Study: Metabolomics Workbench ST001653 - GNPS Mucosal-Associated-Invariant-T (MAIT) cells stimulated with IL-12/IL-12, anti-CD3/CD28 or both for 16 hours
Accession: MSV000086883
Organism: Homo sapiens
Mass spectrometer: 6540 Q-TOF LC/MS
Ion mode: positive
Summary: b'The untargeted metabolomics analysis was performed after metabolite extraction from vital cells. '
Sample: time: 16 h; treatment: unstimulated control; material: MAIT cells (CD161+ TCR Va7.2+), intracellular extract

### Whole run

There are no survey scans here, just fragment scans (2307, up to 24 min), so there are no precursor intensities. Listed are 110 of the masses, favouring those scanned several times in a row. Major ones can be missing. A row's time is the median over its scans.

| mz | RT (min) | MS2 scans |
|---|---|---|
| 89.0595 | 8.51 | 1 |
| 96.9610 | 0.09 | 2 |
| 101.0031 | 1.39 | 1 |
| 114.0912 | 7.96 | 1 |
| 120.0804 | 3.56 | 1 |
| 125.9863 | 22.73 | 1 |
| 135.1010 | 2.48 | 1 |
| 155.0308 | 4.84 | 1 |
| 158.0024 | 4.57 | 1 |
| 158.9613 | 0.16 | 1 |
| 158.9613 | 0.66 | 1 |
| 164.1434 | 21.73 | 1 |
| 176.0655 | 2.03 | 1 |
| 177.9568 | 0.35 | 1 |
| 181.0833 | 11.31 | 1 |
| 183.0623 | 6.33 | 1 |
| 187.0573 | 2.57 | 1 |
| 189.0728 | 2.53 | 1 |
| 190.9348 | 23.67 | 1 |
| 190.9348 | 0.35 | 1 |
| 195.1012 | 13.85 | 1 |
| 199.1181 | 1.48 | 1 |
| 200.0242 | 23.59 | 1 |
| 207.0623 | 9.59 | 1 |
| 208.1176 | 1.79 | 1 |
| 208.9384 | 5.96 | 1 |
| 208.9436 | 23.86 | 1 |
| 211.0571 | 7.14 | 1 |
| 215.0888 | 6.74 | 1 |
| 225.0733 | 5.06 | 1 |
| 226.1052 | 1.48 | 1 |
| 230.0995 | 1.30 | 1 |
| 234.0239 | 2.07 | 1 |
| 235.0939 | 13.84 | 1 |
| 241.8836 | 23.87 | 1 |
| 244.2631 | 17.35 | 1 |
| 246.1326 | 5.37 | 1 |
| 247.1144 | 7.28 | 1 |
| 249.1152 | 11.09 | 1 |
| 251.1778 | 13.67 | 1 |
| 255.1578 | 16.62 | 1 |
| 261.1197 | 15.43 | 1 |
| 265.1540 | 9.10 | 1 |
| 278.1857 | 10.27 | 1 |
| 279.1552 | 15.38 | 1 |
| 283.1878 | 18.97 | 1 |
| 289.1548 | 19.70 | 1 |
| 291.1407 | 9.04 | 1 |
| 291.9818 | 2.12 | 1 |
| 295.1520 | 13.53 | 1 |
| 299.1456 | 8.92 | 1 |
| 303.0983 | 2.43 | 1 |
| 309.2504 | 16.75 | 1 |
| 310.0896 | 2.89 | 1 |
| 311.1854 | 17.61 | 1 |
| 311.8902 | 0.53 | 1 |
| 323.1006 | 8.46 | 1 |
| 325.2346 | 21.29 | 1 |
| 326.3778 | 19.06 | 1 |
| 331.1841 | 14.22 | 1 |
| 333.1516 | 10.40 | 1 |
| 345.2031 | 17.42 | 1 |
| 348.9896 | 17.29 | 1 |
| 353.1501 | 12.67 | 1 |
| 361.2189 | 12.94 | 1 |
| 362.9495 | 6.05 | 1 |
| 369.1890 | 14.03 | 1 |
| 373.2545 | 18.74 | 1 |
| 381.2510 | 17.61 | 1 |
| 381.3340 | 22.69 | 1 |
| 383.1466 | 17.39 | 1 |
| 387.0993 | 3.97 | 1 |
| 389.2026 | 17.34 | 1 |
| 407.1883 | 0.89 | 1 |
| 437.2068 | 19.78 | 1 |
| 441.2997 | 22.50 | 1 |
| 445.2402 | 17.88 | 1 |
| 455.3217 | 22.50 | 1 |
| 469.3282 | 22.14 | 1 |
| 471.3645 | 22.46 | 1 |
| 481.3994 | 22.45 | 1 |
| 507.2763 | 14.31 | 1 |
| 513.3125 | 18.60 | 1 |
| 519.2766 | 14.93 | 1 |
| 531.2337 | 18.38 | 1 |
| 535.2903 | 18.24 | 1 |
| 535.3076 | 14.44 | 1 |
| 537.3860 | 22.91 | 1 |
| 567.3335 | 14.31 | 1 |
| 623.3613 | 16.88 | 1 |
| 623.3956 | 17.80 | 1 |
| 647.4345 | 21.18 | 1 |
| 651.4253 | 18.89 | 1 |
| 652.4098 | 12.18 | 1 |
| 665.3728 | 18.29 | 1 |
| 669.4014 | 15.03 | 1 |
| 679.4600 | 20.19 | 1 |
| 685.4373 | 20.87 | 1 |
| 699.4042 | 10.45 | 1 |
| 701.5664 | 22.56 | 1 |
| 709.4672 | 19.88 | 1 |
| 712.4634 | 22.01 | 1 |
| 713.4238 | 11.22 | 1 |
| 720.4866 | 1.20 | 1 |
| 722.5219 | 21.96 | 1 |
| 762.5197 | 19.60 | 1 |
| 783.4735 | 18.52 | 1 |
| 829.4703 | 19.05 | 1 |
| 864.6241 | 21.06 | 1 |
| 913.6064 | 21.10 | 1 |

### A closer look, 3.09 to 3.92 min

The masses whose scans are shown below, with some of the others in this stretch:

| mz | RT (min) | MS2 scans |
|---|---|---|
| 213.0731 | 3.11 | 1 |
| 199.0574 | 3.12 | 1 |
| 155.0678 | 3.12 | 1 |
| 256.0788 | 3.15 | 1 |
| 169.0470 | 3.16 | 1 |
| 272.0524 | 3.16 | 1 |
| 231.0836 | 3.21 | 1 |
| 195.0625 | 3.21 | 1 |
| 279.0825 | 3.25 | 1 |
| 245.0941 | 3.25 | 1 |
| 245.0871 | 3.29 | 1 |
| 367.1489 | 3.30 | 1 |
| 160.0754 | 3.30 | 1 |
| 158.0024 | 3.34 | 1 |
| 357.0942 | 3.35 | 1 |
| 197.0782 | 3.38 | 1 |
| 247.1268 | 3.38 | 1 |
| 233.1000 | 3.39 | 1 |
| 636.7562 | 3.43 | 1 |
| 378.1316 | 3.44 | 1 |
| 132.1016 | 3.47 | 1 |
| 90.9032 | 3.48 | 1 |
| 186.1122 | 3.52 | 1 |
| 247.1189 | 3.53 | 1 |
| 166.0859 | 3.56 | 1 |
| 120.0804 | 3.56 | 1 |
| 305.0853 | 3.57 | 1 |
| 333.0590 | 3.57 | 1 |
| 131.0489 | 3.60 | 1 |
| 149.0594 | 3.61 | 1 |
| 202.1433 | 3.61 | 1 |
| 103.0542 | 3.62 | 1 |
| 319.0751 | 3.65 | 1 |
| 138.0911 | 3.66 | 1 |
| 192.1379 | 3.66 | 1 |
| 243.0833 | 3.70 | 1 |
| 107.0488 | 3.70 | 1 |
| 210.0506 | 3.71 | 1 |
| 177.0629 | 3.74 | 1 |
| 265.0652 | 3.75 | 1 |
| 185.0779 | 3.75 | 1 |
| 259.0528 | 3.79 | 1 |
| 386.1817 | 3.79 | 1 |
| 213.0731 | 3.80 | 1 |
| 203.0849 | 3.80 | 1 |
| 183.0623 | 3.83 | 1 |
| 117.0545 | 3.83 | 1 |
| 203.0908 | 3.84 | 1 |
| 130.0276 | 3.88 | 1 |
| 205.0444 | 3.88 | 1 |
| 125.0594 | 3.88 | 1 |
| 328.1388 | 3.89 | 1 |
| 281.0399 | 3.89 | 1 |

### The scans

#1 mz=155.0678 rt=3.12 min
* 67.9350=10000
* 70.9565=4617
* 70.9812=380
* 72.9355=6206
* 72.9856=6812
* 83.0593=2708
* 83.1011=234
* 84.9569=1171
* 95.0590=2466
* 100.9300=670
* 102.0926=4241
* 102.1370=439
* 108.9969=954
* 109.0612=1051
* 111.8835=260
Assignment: Mass differences fit CH2O2 to 109.0612. By mass alone: 83.0593 C4H7N2+.

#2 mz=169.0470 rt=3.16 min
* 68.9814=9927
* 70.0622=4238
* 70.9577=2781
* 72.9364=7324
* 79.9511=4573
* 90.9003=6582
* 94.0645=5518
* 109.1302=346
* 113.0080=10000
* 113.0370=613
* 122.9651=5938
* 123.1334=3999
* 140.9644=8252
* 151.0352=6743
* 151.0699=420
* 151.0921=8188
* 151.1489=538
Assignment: Mass differences fit H2O to 151.0352.

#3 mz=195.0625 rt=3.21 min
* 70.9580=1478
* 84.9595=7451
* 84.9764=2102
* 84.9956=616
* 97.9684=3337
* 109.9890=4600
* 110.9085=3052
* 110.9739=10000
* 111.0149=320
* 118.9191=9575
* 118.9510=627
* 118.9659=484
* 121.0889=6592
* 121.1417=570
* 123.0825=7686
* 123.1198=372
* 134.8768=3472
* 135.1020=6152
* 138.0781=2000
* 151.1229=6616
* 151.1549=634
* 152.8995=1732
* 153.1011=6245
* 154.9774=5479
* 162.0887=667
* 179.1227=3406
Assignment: No annotation.

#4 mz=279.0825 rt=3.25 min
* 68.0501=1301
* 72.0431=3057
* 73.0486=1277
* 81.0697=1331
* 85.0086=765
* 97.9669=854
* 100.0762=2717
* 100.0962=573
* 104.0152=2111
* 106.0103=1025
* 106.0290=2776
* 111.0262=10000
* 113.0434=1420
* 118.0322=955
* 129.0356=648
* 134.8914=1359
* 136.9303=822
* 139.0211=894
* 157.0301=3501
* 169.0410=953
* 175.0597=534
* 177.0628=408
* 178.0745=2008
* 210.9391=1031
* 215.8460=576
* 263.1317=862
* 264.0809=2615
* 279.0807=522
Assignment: By mass alone: 81.0697 C6H9+, 68.0501 C4H6N+.

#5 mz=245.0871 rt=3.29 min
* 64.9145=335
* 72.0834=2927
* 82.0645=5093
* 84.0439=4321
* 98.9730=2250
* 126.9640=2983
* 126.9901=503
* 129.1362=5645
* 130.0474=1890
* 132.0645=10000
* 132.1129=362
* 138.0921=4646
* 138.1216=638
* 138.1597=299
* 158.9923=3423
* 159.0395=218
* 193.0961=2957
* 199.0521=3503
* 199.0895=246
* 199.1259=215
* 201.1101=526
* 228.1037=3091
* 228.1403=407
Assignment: By mass alone: 132.0645 C5H10NO3+, 84.0439 C4H6NO+, 82.0645 C5H8N+.

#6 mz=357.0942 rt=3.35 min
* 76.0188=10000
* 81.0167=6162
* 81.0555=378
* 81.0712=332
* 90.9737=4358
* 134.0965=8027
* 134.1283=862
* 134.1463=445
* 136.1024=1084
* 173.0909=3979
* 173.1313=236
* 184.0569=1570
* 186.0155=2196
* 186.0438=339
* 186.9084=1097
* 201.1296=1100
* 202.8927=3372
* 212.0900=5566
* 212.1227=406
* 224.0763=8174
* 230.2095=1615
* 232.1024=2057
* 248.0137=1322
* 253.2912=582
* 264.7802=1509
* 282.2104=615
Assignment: By mass alone: 173.0909 C7H13N2O3+, 134.1283 C5H16N3O+, 134.0965 C9H12N+.

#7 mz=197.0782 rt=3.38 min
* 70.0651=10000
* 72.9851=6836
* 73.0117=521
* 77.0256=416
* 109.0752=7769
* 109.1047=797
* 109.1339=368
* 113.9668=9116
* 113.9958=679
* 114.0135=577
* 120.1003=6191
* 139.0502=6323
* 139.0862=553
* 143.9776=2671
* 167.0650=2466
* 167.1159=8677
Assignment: Unknown.

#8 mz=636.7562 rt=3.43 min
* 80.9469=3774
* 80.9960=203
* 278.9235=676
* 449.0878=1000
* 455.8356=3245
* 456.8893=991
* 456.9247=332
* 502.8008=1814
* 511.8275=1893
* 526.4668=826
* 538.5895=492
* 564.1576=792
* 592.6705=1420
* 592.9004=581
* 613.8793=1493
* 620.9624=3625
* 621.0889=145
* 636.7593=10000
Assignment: Reads as inorganic or metal-containing ion. Estimated probability 0.65.

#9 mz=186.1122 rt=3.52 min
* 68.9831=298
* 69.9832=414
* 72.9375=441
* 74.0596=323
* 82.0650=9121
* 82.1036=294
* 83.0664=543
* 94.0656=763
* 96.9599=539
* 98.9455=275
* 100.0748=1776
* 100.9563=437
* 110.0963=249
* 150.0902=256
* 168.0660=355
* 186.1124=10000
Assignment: Ion C9H16NO3+, likely [M+H]+ of C9H15NO3; structure open. Estimated probability 0.87. Likely class: Carboxylic acids and derivatives.
Peak formulas, by exact mass:
  82.0650 = C5H8N+
  94.0656 = C6H8N+ loss of C3H8O3
  100.0748 = C5H10NO+ loss of C4H6O2
  186.1124 = precursor
Structure candidates for C9H15NO3 [M+H]+, most likely first:
  Ecgonine, CN1C2CCC1C(C(=O)O)C(O)C2 (0.16)
  COC(=O)C1CC2NC1CCC2O (0.04)
  other (0.80)

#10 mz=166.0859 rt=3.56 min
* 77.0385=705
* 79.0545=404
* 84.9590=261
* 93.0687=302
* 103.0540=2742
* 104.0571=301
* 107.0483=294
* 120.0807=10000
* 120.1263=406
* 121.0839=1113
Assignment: [M+H]+ of Phenylalanine (C9H11NO2); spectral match. NC(Cc1ccccc1)C(=O)O. Belongs to Organic acids and derivatives > Carboxylic acids and derivatives.
Peak formulas, by exact mass:
  77.0385 = C6H5+ loss of C3H7NO2
  79.0545 = C6H7+ loss of C3H5NO2
  93.0687 = C7H9+ loss of C2H3NO2
  103.0540 = C8H7+ loss of CH5NO2
  107.0483 = C7H7O+ loss of C2H5NO
  120.0807 = C8H10N+ loss of CH2O2

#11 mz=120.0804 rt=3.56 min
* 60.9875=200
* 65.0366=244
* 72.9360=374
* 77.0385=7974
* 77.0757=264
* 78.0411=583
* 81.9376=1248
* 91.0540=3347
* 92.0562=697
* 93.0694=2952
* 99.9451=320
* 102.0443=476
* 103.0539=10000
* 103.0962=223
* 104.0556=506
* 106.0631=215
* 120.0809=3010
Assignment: Composition C8H10N+; not identified further. May be an in-source fragment. Estimated probability 0.92.
Peak formulas, by exact mass:
  77.0385 = C6H5+ loss of C2H5N
  91.0540 = C7H7+ loss of CH3N
  93.0694 = C7H9+ loss of HCN
  103.0539 = C8H7+ loss of NH3
  120.0809 = precursor

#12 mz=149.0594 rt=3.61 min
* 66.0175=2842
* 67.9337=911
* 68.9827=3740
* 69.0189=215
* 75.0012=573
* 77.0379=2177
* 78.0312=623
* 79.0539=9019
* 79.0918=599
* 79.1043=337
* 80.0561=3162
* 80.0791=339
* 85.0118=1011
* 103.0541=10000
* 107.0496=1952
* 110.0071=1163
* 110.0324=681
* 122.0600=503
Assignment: Ion C9H9O2+, likely [M+H]+ of C9H8O2; structure open. Estimated probability 0.91.
Peak formulas, by exact mass:
  77.0379 = C6H5+ loss of C3H4O2
  79.0539 = C6H7+ loss of C3H2O2
  103.0541 = C8H7+ loss of CH2O2
  107.0496 = C7H7O+ loss of C2H2O

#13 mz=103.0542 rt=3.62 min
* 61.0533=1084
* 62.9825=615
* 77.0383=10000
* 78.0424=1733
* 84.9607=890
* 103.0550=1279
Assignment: Composition C8H7+; not identified further. Estimated probability 0.98.
Peak formulas, by exact mass:
  77.0383 = C6H5+ loss of C2H2
  103.0550 = precursor

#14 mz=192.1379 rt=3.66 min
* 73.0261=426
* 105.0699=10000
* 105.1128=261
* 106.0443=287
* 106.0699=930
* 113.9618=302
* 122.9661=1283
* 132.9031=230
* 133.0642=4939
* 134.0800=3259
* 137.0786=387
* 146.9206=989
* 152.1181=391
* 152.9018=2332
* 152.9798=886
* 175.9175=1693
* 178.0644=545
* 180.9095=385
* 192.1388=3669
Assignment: Composition C12H18NO+; not identified further. Estimated probability 0.96.
Peak formulas, by exact mass:
  105.0699 = C8H9+ loss of C4H9NO
  133.0642 = C9H9O+ loss of C3H9N
  192.1388 = precursor

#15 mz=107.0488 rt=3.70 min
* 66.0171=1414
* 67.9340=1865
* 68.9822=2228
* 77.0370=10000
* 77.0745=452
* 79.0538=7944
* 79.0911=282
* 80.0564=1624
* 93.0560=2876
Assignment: Best ion formula, uncertain: C7H7O+. A better scan would help confirm this.

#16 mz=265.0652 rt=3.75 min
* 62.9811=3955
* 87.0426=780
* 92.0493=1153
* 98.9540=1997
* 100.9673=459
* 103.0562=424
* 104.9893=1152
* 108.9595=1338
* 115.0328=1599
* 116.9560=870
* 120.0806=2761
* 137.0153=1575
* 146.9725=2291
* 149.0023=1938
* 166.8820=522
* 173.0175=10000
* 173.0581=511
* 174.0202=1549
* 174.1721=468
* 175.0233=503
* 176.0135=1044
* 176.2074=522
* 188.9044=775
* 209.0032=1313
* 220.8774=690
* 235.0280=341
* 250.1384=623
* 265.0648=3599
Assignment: Mass differences fit C4H8 to 209.0032. By mass alone: 120.0806 C8H10N+, 92.0493 C6H6N+.

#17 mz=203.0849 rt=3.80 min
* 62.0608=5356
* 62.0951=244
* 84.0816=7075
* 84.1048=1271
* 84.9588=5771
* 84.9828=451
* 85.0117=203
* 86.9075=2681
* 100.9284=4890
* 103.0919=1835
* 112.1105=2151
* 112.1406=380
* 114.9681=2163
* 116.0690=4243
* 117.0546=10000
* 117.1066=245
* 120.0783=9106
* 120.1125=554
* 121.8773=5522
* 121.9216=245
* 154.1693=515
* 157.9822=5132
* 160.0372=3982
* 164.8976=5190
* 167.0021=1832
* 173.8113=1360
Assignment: By mass alone: 62.0608 C2H8NO+.

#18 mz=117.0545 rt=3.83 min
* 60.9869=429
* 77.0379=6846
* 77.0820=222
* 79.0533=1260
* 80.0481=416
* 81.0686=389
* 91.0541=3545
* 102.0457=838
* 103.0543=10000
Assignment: Ion C5H9O3+, likely [M+H]+ of C5H8O3; structure open. Much of the strong signal is not assigned to this ion.

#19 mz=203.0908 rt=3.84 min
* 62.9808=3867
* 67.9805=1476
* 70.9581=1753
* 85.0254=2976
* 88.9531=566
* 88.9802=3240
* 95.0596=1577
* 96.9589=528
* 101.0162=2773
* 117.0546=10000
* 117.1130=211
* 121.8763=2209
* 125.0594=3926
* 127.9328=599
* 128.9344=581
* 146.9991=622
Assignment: By mass alone: 117.0546 C5H9O3+, 95.0596 C5H7N2+.

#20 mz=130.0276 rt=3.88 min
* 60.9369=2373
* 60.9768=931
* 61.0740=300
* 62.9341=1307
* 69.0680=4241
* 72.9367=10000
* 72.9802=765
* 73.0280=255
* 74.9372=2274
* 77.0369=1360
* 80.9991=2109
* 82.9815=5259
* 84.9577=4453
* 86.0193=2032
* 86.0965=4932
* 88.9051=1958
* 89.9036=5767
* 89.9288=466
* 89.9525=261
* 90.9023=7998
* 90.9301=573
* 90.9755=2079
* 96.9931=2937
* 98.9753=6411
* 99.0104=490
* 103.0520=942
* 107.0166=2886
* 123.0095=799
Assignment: Reads as inorganic or metal-containing ion. Estimated probability 0.65.

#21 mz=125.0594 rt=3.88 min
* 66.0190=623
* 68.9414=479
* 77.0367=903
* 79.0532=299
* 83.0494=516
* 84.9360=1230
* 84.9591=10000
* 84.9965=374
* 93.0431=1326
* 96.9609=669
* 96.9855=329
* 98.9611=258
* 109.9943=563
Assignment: Best ion formula, uncertain: C7H9O2+. Much of the strong signal is not assigned to this ion.

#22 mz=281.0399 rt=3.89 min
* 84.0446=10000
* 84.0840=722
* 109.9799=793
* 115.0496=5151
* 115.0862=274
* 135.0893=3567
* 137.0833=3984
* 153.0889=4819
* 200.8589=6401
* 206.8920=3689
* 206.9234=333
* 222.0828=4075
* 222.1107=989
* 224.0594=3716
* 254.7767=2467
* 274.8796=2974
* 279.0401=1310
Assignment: By mass alone: 84.0446 C4H6NO+.

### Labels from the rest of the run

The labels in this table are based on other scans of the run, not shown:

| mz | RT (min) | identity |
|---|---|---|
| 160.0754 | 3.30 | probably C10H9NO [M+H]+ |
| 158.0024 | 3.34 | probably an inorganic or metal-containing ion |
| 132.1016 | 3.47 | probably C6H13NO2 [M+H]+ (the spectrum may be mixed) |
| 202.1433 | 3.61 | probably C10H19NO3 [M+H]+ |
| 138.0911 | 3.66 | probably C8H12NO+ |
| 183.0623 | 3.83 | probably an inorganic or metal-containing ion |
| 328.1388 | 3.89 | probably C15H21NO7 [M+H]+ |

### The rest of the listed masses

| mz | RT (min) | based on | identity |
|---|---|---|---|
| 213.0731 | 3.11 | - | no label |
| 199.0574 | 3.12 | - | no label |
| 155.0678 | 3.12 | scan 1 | no label |
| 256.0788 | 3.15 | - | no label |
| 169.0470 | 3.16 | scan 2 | no label |
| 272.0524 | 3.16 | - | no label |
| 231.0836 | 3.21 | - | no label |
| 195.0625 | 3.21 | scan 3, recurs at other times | no label (perhaps background, or a peak's tail) |
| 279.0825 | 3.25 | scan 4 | no label |
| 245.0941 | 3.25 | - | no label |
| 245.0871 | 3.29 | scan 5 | no label |
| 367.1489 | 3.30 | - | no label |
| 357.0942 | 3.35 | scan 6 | no label |
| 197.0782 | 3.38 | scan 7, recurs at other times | no label (perhaps background, or a peak's tail) |
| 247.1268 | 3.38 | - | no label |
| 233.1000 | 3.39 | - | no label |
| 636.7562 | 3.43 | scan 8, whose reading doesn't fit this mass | no label |
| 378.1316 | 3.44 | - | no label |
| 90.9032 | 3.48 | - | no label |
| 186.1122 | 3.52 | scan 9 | probably C9H15NO3 [M+H]+ |
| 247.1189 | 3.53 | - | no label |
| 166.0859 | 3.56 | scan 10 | putatively Phenylalanine, C9H11NO2 [M+H]+ |
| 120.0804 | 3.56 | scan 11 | C8H10N+ |
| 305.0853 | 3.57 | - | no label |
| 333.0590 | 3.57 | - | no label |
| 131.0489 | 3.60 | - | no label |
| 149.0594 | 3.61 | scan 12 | probably C9H8O2 [M+H]+ |
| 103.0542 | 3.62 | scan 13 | C8H7+ |
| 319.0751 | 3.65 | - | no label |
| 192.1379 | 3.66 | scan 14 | C12H18NO+ |
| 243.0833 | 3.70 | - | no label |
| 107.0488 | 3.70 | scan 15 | tentatively C7H7O+ |
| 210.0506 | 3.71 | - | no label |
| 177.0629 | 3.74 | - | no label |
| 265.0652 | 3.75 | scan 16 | no label |
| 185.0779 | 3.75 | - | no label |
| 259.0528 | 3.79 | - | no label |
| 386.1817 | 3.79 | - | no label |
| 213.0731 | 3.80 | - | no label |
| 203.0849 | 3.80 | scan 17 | no label |
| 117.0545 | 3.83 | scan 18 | probably C5H8O3 [M+H]+ (the spectrum may be mixed) |
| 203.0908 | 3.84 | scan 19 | no label |
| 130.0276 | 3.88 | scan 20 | probably an inorganic or metal-containing ion |
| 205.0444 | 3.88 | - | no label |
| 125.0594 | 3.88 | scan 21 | tentatively C7H9O2+ (the spectrum may be mixed) |
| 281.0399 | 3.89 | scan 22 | no label |